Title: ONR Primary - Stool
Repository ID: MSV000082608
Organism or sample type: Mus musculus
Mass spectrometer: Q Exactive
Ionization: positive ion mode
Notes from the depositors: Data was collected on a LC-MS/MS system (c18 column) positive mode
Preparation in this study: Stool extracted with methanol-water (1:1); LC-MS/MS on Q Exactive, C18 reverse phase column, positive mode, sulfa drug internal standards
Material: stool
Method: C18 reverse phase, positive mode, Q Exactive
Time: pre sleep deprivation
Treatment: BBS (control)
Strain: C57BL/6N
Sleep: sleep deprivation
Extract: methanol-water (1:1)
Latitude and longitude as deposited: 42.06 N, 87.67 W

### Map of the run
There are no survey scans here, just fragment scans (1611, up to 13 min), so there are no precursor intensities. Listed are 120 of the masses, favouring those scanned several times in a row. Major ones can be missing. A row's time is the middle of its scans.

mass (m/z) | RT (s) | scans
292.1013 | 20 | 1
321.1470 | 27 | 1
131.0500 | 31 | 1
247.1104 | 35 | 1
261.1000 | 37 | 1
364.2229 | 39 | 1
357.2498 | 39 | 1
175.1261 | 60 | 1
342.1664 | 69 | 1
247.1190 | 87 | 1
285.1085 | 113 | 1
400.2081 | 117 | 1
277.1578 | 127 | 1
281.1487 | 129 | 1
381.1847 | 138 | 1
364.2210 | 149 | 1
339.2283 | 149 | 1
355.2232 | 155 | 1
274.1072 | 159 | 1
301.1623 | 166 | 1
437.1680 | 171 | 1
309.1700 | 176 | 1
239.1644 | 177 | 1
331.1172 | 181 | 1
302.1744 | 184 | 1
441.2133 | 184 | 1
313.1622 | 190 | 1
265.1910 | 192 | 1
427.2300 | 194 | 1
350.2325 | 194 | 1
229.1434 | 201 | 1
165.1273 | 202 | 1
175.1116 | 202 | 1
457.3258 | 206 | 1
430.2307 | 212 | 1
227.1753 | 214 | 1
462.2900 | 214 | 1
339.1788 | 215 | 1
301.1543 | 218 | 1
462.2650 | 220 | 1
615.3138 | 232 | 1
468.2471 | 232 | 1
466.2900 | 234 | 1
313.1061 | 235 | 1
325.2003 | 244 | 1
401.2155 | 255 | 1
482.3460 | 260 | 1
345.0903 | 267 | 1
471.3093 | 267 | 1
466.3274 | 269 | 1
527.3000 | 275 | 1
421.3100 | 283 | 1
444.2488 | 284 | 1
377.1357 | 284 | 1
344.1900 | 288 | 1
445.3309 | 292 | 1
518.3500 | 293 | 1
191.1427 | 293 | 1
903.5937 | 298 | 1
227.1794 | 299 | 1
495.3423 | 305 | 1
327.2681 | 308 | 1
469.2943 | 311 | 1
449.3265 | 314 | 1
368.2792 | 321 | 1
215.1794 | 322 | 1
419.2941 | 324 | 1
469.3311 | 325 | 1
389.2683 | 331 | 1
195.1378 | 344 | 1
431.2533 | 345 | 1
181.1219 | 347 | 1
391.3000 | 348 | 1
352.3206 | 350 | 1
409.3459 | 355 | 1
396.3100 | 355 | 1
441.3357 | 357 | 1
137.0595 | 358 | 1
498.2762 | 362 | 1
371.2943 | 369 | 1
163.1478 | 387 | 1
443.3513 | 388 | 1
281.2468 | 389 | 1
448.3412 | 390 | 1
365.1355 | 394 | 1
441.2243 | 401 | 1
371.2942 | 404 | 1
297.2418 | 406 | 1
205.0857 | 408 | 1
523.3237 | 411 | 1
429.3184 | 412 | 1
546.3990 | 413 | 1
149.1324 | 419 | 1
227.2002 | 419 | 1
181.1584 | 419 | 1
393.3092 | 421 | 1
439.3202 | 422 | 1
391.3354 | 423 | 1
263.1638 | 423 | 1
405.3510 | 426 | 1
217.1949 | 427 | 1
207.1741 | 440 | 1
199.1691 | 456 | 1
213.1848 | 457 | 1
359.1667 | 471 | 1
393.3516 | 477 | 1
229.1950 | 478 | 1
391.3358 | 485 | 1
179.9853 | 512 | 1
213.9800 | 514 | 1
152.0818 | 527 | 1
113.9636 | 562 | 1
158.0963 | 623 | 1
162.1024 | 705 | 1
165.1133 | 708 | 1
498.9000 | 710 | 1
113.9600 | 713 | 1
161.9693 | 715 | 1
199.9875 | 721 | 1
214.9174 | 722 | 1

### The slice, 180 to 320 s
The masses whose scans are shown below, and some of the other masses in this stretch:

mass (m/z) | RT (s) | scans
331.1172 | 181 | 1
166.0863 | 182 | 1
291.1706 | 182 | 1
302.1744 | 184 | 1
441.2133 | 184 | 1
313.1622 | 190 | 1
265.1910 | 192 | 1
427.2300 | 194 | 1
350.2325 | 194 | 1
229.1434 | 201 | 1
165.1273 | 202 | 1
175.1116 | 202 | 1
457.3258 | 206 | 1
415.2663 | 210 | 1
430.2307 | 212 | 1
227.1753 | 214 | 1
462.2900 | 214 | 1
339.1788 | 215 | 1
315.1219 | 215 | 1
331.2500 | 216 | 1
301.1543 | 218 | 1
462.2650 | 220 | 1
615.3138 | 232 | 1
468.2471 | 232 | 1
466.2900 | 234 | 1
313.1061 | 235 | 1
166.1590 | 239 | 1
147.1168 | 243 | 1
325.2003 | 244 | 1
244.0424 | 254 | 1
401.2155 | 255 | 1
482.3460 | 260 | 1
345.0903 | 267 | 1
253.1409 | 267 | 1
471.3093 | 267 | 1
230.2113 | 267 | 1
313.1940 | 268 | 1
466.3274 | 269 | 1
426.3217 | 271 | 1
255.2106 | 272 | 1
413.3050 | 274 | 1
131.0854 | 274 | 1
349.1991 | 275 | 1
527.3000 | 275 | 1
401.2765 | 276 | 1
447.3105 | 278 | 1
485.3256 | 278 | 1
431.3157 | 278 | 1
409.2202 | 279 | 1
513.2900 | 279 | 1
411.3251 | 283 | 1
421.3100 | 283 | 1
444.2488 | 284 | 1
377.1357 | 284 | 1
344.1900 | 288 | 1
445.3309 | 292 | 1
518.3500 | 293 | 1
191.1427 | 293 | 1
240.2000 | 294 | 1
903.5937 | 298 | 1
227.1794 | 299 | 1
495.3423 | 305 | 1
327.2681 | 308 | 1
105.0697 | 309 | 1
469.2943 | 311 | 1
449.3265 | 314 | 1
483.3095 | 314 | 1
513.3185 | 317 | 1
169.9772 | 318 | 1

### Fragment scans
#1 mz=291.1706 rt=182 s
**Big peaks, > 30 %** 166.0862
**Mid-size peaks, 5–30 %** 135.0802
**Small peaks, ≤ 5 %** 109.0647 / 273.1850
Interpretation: Ion formula probably C16H23N2O3+. Confidence 0.54.
Peak assignments: 109.0647: C7H9O+; 135.0802: C9H11O+; 166.0862: C9H12NO2+

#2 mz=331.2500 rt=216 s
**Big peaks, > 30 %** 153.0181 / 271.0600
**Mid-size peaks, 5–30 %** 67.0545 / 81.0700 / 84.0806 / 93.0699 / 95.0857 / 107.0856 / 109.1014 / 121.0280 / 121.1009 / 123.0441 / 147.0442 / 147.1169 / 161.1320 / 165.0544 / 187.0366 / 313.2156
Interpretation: Low-mass fragments fit 123.0441 C7H7O2+, 121.1009 C9H13+, 109.1014 C8H13+, 107.0856 C8H11+, 95.0857 C7H11+, 93.0699 C7H9+, 84.0806 C5H10N+, 81.0700 C6H9+, 67.0545 C5H7+.

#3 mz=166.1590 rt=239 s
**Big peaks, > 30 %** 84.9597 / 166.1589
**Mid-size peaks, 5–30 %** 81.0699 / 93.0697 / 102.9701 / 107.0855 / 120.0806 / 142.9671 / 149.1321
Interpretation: Ion formula C11H20N+; adduct and structure open. Possibly formed in the source. Some main peaks are unassigned, so the spectrum may be mixed.

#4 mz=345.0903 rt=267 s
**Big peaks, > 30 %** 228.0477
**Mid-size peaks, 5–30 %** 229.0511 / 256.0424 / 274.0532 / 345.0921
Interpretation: Ion C17H17N2O4S+, likely [M+H]+ of C17H16N2O4S; structure open. This scan alone may not settle the call. Confidence 0.74.
Peak assignments: 228.0477: C13H10NOS+; 256.0424: C14H10NO2S+ loss of C3H7NO2; 274.0532: C14H12NO3S+ loss of C3H5NO; 345.0921: C17H17N2O4S+ (precursor)

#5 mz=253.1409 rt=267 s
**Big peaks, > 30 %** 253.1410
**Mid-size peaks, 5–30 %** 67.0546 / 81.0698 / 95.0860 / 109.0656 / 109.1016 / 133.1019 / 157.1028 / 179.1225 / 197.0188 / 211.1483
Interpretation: Tentatively Dodecanedioic acid, O=C(O)CCCCCCCCCCC(=O)O or a related isomer (C12H22O4, [M+Na]+). Confidence 0.56.
Peak assignments: 67.0546: C5H7+; 81.0698: C6H9+; 95.0860: C7H11+; 109.0656: C7H9O+; 109.1016: C8H13+; 133.1019: C10H13+; 253.1410: C12H22NaO4+ (precursor)

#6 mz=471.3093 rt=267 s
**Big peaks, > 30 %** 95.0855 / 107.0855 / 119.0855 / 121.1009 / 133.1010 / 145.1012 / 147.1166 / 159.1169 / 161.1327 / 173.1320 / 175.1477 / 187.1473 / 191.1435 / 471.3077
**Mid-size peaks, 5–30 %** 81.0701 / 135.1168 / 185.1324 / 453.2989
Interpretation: Ion C29H43O5+, likely [M+H]+ of C29H42O5; structure open. Confidence 0.82.
Peak assignments: 81.0701: C6H9+; 95.0855: C7H11+; 107.0855: C8H11+; 119.0855: C9H11+; 121.1009: C9H13+; 133.1010: C10H13+; 135.1168: C10H15+; 145.1012: C11H13+; 147.1166: C11H15+; 159.1169: C12H15+; 161.1327: C12H17+; 173.1320: C13H17+; 175.1477: C13H19+; 185.1324: C14H17+; 187.1473: C14H19+; 191.1435: C13H19O+; 453.2989: C29H41O4+ loss of H2O; 471.3077: C29H43O5+ (precursor)

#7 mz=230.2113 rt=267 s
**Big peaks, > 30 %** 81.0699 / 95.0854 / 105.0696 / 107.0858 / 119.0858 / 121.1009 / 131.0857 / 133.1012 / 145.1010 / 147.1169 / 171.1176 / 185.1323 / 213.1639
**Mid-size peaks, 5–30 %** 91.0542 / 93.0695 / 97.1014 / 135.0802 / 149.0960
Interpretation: Ion C13H28NO2+, likely [M+NH4]+ of C13H24O2; structure open. Some main peaks are unassigned, so the spectrum may be mixed.

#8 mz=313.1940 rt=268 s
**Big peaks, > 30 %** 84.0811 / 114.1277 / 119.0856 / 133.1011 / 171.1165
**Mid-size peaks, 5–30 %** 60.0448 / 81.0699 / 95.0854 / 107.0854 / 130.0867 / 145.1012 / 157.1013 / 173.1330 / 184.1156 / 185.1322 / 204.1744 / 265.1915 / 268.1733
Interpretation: Neutral losses: CH3NO to 268.1733. Formula candidates: C16H29N2O2S+ 0.61. If right, neutral C16H28N2O2S, [M+H]+. If C16H29N2O2S+: peaks explained: 268.1733 C15H26NOS+, 265.1915 C15H25N2O2+, 204.1744 C14H22N+, 185.1322 C14H17+, 184.1156 C10H18NS+, 173.1330 C13H17+, 171.1165 C13H15+, 157.1013 C12H13+, 145.1012 C11H13+, 133.1011 C10H13+, 130.0867 C6H12NO2+, 119.0856 C9H11+, 114.1277 C7H16N+, 107.0854 C8H11+, 95.0854 C7H11+, 84.0811 C5H10N+, 81.0699 C6H9+, 60.0448 C2H6NO+.

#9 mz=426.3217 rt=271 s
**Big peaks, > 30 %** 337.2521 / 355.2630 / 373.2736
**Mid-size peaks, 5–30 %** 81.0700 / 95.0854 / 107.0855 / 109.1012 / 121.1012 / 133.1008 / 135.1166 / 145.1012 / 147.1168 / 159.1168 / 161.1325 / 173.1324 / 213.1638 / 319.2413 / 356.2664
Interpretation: [M+NH4]+ of C24H40O5, probably Muricholic acid, CC(CCC(=O)O)C1CCC2C3C(O)C(O)C4CC(O)CCC4(C)C3CCC12C. Confidence 0.73. Likely class: Steroids and steroid derivatives.
Peak assignments: 81.0700: C6H9+; 95.0854: C7H11+; 107.0855: C8H11+; 109.1012: C8H13+; 121.1012: C9H13+; 133.1008: C10H13+; 135.1166: C10H15+; 145.1012: C11H13+; 147.1168: C11H15+; 159.1168: C12H15+; 161.1325: C12H17+; 173.1324: C13H17+; 213.1638: C16H21+; 337.2521: C24H33O+; 355.2630: C24H35O2+; 373.2736: C24H37O3+ loss of 2 H2O + NH3
Possible structures for C24H40O5 [M+NH4]+ (probability): Muricholic acid, CC(CCC(=O)O)C1CCC2C3C(O)C(O)C4CC(O)CCC4(C)C3CCC12C, p=73%; CC(CCC(=O)O)C1CCC2C3C(O)CC4CC(O)CCC4(C)C3C(O)CC12C, p=5%; something else, p=22%

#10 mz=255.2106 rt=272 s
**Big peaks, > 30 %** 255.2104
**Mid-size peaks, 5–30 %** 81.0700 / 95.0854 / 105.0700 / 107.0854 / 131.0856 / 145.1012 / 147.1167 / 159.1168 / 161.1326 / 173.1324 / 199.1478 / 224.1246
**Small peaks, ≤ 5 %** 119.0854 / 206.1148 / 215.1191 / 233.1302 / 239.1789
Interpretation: Ion formula probably C19H27+. Confidence 0.56.
Peak assignments: 81.0700: C6H9+; 95.0854: C7H11+; 105.0700: C8H9+; 107.0854: C8H11+; 119.0854: C9H11+; 131.0856: C10H11+; 145.1012: C11H13+; 147.1167: C11H15+; 159.1168: C12H15+ loss of C7H12; 161.1326: C12H17+ loss of C7H10; 173.1324: C13H17+ loss of C6H10; 199.1478: C15H19+ loss of C4H8; 239.1789: C18H23+ loss of CH4; 255.2104: C19H27+ (precursor)
Possible structures (probability): CC12CCCC1C1=CC=C3C=CCCC3(C)C1CC2 as [M+H]+, p=13%; Androsterone, CC12CCC3C(CCC4CC(O)CCC43C)C1CCC2=O as [M+H-2H2O]+, p=4%; something else, p=83%

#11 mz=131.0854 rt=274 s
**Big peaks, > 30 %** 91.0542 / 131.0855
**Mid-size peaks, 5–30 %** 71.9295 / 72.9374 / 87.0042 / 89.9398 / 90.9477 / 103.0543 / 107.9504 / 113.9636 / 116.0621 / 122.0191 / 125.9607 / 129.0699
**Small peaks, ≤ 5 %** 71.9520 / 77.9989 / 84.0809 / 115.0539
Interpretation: Neutral losses: C2H4 to 103.0543. Low-mass fragments fit 129.0699 C10H9+, 115.0539 C9H7+, 103.0543 C8H7+, 91.0542 C7H7+.

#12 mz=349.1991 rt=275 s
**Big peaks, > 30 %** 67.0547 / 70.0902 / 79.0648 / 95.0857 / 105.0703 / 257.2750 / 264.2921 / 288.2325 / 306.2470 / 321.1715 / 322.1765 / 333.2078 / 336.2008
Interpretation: Ion formula probably C20H29O5+. This scan alone may not settle the call. Some main peaks are unassigned, so the spectrum may be mixed.

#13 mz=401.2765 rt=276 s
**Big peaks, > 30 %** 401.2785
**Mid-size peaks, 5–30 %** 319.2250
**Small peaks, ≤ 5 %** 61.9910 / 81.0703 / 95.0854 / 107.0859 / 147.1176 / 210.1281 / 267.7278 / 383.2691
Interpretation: Ion formula probably C22H38N2NaO3+. This ion alone may not settle the call. Confidence 0.80.
Peak assignments: 81.0703: C6H9+; 95.0854: C7H11+; 107.0859: C8H11+; 147.1176: C11H15+; 210.1281: C15H16N+; 319.2250: C18H32NaO3+ loss of C4H6N2; 401.2785: C22H38N2NaO3+ (precursor)

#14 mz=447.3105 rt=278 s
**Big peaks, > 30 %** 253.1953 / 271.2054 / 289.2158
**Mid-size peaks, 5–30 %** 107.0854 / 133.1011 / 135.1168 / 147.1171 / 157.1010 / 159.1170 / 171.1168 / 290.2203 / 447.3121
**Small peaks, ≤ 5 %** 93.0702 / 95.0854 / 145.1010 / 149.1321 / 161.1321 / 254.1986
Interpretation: Ion C27H43O5+, likely [M+H]+ of C27H42O5; structure open. Confidence 0.85.
Peak assignments: 93.0702: C7H9+; 95.0854: C7H11+; 107.0854: C8H11+; 133.1011: C10H13+; 135.1168: C10H15+; 145.1010: C11H13+; 147.1171: C11H15+; 149.1321: C11H17+; 157.1010: C12H13+; 159.1170: C12H15+; 161.1321: C12H17+; 171.1168: C13H15+; 253.1953: C19H25+; 271.2054: C19H27O+; 289.2158: C19H29O2+; 447.3121: C27H43O5+ (precursor)

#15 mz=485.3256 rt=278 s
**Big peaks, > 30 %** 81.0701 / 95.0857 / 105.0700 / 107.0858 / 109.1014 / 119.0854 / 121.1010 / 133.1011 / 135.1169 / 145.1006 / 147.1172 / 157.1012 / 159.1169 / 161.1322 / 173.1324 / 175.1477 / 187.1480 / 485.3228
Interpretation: Low-mass fragments fit 173.1324 C13H17+, 161.1322 C12H17+, 159.1169 C12H15+, 157.1012 C12H13+, 147.1172 C11H15+, 145.1006 C11H13+, 135.1169 C10H15+, 133.1011 C10H13+, 121.1010 C9H13+, 119.0854 C9H11+, 109.1014 C8H13+, 107.0858 C8H11+, 105.0700 C8H9+, 95.0857 C7H11+, 81.0701 C6H9+.

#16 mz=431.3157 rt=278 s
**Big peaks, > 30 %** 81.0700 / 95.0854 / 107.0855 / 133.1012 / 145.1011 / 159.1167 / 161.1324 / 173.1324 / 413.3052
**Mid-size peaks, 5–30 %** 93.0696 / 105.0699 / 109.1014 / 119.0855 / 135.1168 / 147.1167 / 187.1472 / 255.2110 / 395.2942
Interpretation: Likely CC(CCCC(CO)C(=O)O)C1CCC2C3C(O)CC4CC(O)CCC4(C)C3CC(O)C12C or a close isomer (C27H46O6, [M+H-2H2O]+). Confidence 0.89. Likely class: Steroids and steroid derivatives.
Peak assignments: 81.0700: C6H9+; 93.0696: C7H9+; 95.0854: C7H11+; 105.0699: C8H9+; 107.0855: C8H11+; 109.1014: C8H13+; 119.0855: C9H11+; 133.1012: C10H13+; 135.1168: C10H15+; 145.1011: C11H13+; 147.1167: C11H15+; 159.1167: C12H15+; 161.1324: C12H17+; 173.1324: C13H17+; 187.1472: C14H19+; 255.2110: C19H27+; 395.2942: C27H39O2+ loss of 2 H2O; 413.3052: C27H41O3+ loss of H2O
Possible structures for C27H46O6 [M+H-2H2O]+ (probability): CC(CCCC(CO)C(=O)O)C1CCC2C3C(O)CC4CC(O)CCC4(C)C3CC(O)C12C, p=31%; CC(CCC(O)C(C)C(=O)O)C1CCC2C3C(O)CC4CC(O)CCC4(C)C3CC(O)C12C, p=7%; CC(CC(O)CC(C)C1CCC2C3C(O)CC4CC(O)CCC4(C)C3CC(O)C12C)C(=O)O, p=4%; something else, p=58%

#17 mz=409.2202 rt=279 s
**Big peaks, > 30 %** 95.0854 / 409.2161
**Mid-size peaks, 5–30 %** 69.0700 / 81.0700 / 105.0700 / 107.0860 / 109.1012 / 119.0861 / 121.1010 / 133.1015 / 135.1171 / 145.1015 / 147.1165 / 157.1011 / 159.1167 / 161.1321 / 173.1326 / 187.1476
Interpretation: Low-mass fragments fit 173.1326 C13H17+, 161.1321 C12H17+, 159.1167 C12H15+, 157.1011 C12H13+, 147.1165 C11H15+, 145.1015 C11H13+, 135.1171 C10H15+, 133.1015 C10H13+, 121.1010 C9H13+, 119.0861 C9H11+, 109.1012 C8H13+, 107.0860 C8H11+, 105.0700 C8H9+, 95.0854 C7H11+, 81.0700 C6H9+, 69.0700 C5H9+. Formula candidates: C21H28F3N4O+ 0.20.

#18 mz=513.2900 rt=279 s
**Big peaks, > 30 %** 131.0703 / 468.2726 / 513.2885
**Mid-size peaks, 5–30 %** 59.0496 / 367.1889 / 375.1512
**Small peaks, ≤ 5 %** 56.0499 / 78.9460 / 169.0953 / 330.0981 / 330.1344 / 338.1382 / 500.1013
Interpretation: Low-mass fragments fit 131.0703 C6H11O3+, 59.0496 C3H7O+, 56.0499 C3H6N+.

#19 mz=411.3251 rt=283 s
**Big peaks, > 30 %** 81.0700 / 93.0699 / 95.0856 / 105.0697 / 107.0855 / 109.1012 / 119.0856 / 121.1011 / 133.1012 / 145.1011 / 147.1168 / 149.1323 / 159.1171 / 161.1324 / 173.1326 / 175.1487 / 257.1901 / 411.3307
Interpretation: Low-mass fragments fit 173.1326 C13H17+, 161.1324 C12H17+, 159.1171 C12H15+, 149.1323 C11H17+, 147.1168 C11H15+, 145.1011 C11H13+, 133.1012 C10H13+, 121.1011 C9H13+, 119.0856 C9H11+, 109.1012 C8H13+, 107.0855 C8H11+, 105.0697 C8H9+, 95.0856 C7H11+, 93.0699 C7H9+, 81.0700 C6H9+.

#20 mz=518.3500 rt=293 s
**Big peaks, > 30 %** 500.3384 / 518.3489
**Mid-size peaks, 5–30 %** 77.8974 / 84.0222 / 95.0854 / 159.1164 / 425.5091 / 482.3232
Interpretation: Neutral losses: H2O to 500.3384. Low-mass fragments fit 159.1164 C12H15+, 95.0854 C7H11+.

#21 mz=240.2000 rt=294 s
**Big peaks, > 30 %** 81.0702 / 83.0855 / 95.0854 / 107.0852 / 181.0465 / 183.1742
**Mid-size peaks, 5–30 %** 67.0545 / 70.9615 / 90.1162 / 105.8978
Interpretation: Unknown.

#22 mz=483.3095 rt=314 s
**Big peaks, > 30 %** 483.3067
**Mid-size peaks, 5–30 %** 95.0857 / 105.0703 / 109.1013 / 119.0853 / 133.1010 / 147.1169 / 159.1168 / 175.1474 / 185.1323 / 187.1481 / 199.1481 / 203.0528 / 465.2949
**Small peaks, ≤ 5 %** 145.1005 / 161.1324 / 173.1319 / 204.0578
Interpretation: Ion formula probably C28H44NaO5+. This ion alone may not settle the call. Confidence 0.56.
Peak assignments: 95.0857: C7H11+; 105.0703: C8H9+; 109.1013: C8H13+; 119.0853: C9H11+; 133.1010: C10H13+; 145.1005: C11H13+; 147.1169: C11H15+; 159.1168: C12H15+; 161.1324: C12H17+; 173.1319: C13H17+; 175.1474: C13H19+; 185.1323: C14H17+; 187.1481: C14H19+; 199.1481: C15H19+; 483.3067: C28H44NaO5+ (precursor)

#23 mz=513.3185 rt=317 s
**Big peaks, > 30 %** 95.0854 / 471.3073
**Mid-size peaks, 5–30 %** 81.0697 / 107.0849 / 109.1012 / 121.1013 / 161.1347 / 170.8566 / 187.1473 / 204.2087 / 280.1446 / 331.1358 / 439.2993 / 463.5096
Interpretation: Ion C29H46NaO6+, likely [M+Na]+ of C29H46O6; structure open. This scan alone may not settle the call. Confidence 0.91.
Peak assignments: 81.0697: C6H9+; 95.0854: C7H11+; 107.0849: C8H11+; 109.1012: C8H13+; 121.1013: C9H13+; 187.1473: C14H19+; 280.1446: C19H20O2+•; 471.3073: C27H44NaO5+ loss of C2H2O
Possible structures for C29H46O6 [M+Na]+ (probability): C=C(C)C(CC(O)C(C)(O)C1CCC2C3=CC(=O)C4CC(O)C(O)CC4(C)C3CCC21C)C(C)O, p=13%; something else, p=87%

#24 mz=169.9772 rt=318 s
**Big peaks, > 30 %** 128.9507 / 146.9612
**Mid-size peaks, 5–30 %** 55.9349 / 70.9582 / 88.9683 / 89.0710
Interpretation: Reads as inorganic or metal-containing ion. Confidence 0.80.

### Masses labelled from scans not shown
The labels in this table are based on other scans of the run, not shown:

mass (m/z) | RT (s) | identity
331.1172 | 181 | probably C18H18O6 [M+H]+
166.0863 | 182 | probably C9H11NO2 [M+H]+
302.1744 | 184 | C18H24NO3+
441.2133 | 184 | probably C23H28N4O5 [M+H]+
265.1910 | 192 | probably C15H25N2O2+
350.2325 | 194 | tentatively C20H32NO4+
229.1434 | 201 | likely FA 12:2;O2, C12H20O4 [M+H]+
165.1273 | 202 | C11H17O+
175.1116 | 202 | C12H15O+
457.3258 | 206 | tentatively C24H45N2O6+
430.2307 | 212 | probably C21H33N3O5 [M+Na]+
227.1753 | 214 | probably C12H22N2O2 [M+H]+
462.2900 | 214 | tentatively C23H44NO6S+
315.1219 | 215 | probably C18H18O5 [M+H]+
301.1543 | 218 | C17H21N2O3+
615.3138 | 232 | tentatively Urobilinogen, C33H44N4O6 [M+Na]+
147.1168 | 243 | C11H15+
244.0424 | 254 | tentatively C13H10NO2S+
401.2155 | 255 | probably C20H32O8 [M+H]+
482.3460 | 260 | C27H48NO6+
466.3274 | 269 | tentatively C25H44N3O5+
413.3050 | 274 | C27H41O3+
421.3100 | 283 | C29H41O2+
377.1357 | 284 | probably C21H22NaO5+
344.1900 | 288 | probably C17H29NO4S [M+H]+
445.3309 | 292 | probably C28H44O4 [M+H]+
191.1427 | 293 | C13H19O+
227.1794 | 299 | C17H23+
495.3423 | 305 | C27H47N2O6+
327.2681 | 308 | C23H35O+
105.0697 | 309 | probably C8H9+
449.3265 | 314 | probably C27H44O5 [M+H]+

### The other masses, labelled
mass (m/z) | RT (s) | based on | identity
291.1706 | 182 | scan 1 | tentatively C16H23N2O3+
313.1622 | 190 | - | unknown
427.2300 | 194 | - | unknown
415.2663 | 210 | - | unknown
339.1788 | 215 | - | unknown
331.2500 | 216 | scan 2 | unknown
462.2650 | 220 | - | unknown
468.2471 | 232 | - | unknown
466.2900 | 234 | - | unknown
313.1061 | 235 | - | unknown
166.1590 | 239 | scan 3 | probably C11H20N+ (the spectrum may be mixed)
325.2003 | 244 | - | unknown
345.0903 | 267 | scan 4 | probably C17H16N2O4S [M+H]+
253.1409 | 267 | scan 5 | tentatively Dodecanedioic acid or an isomer, C12H22O4 [M+Na]+
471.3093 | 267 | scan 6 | probably C29H42O5 [M+H]+
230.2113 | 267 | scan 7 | probably C13H24O2 [M+NH4]+ (the spectrum may be mixed)
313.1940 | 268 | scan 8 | unknown
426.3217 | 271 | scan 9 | likely Muricholic acid, C24H40O5 [M+NH4]+
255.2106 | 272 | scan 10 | tentatively C19H27+
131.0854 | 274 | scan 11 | unknown
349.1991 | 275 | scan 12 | tentatively C20H29O5+ (the spectrum may be mixed)
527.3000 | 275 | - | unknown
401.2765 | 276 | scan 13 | tentatively C22H38N2NaO3+
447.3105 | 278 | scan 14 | probably C27H42O5 [M+H]+
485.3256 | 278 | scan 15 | unknown
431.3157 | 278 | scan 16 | likely CC(CCCC(CO)C(=O)O)C1CCC2C3C(O)CC4CC(O)CCC4(C)C3CC(O)C12C or an isomer, C27H46O6 [M+H-2H2O]+
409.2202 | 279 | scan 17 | unknown
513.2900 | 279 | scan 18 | unknown
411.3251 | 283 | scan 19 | unknown
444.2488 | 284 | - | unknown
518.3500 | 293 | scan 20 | unknown
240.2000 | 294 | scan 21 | unknown
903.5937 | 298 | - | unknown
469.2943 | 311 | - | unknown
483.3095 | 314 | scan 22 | tentatively C28H44NaO5+
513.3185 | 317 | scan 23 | probably C29H46O6 [M+Na]+
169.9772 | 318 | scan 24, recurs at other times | probably an inorganic or metal-containing ion (perhaps background, or a peak's tail)